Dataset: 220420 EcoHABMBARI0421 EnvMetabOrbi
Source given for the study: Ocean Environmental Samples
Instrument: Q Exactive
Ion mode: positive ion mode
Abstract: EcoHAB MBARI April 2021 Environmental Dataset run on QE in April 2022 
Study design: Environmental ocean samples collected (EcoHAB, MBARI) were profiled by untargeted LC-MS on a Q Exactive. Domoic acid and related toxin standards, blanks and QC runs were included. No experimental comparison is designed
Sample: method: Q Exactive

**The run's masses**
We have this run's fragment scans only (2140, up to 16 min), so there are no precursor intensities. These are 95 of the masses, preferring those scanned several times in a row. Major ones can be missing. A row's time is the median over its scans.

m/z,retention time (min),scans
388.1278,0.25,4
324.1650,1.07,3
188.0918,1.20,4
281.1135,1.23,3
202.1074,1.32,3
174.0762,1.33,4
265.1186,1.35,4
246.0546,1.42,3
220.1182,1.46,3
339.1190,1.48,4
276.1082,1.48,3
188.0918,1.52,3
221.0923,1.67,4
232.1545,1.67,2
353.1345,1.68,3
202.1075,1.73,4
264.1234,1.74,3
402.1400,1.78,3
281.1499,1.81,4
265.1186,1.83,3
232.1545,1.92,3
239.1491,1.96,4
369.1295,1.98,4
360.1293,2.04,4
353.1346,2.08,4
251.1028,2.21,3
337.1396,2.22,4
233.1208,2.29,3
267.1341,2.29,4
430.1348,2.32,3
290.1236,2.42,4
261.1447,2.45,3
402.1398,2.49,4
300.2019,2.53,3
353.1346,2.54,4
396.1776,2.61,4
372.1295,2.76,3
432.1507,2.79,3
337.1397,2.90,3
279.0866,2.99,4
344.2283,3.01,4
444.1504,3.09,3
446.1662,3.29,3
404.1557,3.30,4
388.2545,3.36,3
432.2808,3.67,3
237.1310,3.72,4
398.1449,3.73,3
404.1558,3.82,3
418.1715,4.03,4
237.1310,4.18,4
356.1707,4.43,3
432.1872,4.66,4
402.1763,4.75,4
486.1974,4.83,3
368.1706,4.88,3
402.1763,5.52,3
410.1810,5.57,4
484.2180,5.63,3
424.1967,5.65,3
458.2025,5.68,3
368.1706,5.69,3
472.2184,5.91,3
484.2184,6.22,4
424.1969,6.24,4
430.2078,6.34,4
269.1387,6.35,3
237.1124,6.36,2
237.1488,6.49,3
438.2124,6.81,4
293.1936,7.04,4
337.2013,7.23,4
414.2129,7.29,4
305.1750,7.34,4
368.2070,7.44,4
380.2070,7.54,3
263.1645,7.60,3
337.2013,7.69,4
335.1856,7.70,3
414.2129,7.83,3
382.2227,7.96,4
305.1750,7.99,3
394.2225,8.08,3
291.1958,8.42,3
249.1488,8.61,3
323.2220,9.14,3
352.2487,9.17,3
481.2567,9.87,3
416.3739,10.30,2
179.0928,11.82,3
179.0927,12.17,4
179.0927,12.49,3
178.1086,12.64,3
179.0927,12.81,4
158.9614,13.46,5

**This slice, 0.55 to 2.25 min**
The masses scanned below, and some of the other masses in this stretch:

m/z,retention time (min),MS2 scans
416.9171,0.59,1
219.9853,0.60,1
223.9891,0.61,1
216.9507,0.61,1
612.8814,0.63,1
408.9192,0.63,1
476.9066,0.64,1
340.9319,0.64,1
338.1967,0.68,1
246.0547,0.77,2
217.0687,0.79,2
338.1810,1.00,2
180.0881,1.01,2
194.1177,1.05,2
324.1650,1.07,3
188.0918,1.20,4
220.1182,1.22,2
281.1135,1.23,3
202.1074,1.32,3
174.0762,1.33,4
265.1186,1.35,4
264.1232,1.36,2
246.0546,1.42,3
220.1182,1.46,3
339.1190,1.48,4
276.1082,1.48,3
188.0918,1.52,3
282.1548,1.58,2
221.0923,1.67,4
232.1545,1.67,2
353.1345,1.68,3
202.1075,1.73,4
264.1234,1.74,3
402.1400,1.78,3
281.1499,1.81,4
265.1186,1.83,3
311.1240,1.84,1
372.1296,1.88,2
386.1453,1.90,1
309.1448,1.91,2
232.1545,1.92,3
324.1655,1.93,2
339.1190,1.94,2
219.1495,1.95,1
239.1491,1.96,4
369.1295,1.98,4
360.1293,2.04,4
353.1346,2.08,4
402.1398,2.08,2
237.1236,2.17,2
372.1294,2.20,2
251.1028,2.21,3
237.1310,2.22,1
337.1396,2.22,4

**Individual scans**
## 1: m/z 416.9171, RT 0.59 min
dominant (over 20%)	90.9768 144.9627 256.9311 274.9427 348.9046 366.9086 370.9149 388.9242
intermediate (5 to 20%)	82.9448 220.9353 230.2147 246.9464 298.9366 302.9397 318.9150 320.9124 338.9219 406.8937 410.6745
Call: Likely inorganic or metal-containing ion. (p = 0.80)

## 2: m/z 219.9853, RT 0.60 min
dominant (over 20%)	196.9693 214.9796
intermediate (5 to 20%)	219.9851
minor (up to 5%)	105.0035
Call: Likely inorganic or metal-containing ion. (p = 0.80)

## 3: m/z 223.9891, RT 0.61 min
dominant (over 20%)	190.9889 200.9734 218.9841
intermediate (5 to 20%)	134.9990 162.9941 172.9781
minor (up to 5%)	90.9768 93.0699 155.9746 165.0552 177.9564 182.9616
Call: Likely inorganic or metal-containing ion. (p = 0.80)

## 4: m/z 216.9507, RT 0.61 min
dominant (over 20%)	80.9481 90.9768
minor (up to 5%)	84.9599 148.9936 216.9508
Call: Likely inorganic or metal-containing ion. (p = 0.80)

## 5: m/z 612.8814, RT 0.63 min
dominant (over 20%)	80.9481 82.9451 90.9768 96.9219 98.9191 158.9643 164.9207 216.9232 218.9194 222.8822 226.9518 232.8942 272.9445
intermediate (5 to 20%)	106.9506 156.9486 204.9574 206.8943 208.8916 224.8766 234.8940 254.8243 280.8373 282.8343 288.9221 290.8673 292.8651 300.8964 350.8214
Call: Likely inorganic or metal-containing ion. (p = 0.80)

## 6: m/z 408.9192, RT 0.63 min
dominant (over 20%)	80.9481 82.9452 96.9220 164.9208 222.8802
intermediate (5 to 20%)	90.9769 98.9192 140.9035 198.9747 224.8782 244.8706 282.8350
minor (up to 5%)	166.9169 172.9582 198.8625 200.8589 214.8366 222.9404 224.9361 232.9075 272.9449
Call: Likely inorganic or metal-containing ion. (p = 0.80)

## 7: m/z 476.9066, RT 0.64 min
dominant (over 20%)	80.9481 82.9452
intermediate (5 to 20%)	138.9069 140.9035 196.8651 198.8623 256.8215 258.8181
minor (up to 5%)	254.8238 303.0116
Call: Likely inorganic or metal-containing ion. (p = 0.80)

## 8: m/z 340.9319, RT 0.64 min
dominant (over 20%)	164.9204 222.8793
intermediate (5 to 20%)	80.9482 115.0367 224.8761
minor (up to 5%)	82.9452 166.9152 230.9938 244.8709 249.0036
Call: Likely inorganic or metal-containing ion. (p = 0.80)

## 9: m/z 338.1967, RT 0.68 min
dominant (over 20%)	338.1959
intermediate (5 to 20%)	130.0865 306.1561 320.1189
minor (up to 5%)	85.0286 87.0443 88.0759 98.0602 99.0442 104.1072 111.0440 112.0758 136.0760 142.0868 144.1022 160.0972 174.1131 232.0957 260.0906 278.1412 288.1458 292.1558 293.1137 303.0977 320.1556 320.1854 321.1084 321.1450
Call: Ion formula probably C18H28NO5+. Another ion of the same compound would help confirm this. (p = 0.64)

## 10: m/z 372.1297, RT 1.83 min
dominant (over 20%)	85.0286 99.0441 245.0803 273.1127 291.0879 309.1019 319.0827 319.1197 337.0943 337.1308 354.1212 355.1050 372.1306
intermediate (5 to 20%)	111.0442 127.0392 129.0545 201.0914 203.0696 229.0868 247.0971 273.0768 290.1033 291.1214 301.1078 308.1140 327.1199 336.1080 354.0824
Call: Fragments: 319.0827 C16H15O7+, 85.0286 C4H5O2+. Ion formula C16H22NO9+; adduct and structure open. (p = 1.00)

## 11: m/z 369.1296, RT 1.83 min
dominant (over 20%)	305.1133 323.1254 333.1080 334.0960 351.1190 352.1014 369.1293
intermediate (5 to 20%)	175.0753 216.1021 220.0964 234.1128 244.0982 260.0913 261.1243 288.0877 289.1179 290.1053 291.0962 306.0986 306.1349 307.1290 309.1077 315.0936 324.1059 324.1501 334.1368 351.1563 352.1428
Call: Ion formula C16H21N2O8+; adduct and structure open. This scan alone may not settle the call. (p = 0.92)

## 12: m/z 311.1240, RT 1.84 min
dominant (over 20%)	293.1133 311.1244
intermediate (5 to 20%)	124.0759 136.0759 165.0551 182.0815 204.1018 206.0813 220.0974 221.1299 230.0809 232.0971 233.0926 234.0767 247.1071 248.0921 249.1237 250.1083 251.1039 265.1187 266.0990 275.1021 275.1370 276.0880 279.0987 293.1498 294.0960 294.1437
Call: Fragment formulas: 293.1133 C14H17N2O5+, 265.1187 C13H17N2O4+, 136.0759 C8H10NO+. Ion C14H19N2O6+, likely [M+H]+ of C14H18N2O6; structure open. (p = 0.86)

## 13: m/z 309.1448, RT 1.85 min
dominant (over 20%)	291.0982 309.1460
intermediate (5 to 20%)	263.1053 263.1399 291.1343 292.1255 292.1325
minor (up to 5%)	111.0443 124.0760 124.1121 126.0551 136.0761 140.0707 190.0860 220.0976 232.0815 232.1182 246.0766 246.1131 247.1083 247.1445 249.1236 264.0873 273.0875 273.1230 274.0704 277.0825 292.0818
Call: Assigned ions: 291.1343 C15H19N2O4+, 263.1399 C14H19N2O3+. Ion formula C15H21N2O5+; adduct and structure open. (p = 0.99)

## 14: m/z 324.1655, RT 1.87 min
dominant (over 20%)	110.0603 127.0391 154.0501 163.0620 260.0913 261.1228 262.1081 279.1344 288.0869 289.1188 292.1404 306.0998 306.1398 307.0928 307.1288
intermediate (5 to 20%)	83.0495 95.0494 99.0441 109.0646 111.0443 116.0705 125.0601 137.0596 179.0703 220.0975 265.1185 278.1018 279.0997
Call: Ion formula probably C13H26NO8+. This spectrum alone may not be enough to confirm it.

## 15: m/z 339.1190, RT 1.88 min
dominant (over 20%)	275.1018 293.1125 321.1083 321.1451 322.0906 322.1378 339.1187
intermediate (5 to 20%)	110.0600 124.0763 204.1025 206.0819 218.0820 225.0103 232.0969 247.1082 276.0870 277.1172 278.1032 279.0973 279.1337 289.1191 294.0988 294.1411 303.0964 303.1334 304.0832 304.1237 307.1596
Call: Assigned ions: 321.1083 C15H17N2O6+, 279.0973 C13H15N2O5+, 247.1082 C13H15N2O3+, 232.0969 C13H14NO3+. Ion C15H19N2O7+, likely [M+H]+ of C15H18N2O7; structure open.

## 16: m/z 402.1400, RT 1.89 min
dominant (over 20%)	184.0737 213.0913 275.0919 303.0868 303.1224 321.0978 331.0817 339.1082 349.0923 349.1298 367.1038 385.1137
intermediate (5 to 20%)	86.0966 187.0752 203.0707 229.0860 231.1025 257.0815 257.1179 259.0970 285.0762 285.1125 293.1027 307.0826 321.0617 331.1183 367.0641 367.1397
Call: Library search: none. Formula candidates: C17H24NO10+ 0.89. Under C17H24NO10+: peaks explained: 367.1038 C17H19O9+, 349.0923 C17H17O8+, 321.0978 C16H17O7+. Neutral losses: NH3 to 385.1137, H2O + NH3 to 367.1038.

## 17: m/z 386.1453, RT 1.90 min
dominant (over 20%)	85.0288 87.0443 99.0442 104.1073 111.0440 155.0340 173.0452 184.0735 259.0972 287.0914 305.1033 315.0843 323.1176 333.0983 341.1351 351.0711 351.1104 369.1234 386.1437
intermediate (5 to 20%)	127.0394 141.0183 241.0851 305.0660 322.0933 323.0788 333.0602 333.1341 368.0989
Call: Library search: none. Formula: undetermined. Small ions: 155.0340 C7H7O4+, 111.0440 C6H7O2+, 104.1073 C5H14NO+, 99.0442 C5H7O2+, 85.0288 C4H5O2+. Commonly read as 104.1073 (choline), though other structures fit.

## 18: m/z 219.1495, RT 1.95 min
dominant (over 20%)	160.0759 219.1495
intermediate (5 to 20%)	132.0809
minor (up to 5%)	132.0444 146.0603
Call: Assigned product ions: 160.0759 C10H10NO+, 132.0809 C9H10N+. Ion C13H19N2O+, likely [M+H]+ of C13H18N2O; structure open. (p = 0.70).
Chance of each structure: 0.18 Cinobufotenine, C[N+](C)(C)CCc1c[nH]c2ccc(O)cc12 as [M]+; 0.03 N-despropyl ropinirole, CCCNCCc1cccc2c1CC(=O)N2 as [M+H]+; 0.79 none of these

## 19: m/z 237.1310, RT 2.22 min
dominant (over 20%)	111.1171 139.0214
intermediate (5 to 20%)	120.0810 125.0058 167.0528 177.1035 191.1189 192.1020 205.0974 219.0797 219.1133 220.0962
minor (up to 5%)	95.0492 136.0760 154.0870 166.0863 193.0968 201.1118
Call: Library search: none. Formula candidates: C14H21OS+ 0.27. Small ions: 111.1171 C8H15+.

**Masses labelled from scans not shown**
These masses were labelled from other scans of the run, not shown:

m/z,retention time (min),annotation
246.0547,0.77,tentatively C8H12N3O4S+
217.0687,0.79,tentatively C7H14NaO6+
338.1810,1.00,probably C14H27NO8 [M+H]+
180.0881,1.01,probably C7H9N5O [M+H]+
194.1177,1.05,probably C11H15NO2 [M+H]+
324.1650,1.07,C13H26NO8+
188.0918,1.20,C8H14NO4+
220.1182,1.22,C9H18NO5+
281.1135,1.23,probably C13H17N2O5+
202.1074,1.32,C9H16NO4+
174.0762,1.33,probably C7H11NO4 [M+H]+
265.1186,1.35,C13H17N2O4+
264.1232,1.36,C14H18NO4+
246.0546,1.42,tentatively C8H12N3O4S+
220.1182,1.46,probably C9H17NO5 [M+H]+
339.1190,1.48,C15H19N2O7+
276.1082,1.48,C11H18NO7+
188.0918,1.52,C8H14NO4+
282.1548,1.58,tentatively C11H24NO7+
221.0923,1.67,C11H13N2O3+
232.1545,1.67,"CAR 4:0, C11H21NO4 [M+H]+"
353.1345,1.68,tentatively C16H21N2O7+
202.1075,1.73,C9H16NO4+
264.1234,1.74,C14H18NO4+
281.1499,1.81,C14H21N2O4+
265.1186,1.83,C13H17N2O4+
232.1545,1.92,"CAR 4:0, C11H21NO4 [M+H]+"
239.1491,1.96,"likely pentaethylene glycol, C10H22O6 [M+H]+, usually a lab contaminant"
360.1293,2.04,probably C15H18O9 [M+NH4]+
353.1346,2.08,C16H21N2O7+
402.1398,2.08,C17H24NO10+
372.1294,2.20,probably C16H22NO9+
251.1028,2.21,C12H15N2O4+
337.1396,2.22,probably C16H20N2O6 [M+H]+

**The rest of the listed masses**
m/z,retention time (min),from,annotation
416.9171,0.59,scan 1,probably an inorganic or metal-containing ion
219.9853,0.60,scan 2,probably an inorganic or metal-containing ion
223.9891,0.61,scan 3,probably an inorganic or metal-containing ion
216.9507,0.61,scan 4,probably an inorganic or metal-containing ion
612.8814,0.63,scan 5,probably an inorganic or metal-containing ion
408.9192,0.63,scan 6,probably an inorganic or metal-containing ion
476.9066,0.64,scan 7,probably an inorganic or metal-containing ion
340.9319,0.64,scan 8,probably an inorganic or metal-containing ion
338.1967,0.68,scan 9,tentatively C18H28NO5+
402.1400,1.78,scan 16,unknown
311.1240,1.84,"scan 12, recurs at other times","probably C14H18N2O6 [M+H]+ (perhaps background, or a peak's tail)"
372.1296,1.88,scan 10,C16H22NO9+
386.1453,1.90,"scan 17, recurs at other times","unknown (perhaps background, or a peak's tail)"
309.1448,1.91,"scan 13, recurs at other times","C15H21N2O5+ (perhaps background, or a peak's tail)"
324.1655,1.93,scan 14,tentatively C13H26NO8+
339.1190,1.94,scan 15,probably C15H18N2O7 [M+H]+
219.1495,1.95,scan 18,probably C13H18N2O [M+H]+
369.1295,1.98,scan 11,probably C16H21N2O8+
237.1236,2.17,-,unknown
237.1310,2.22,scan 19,unknown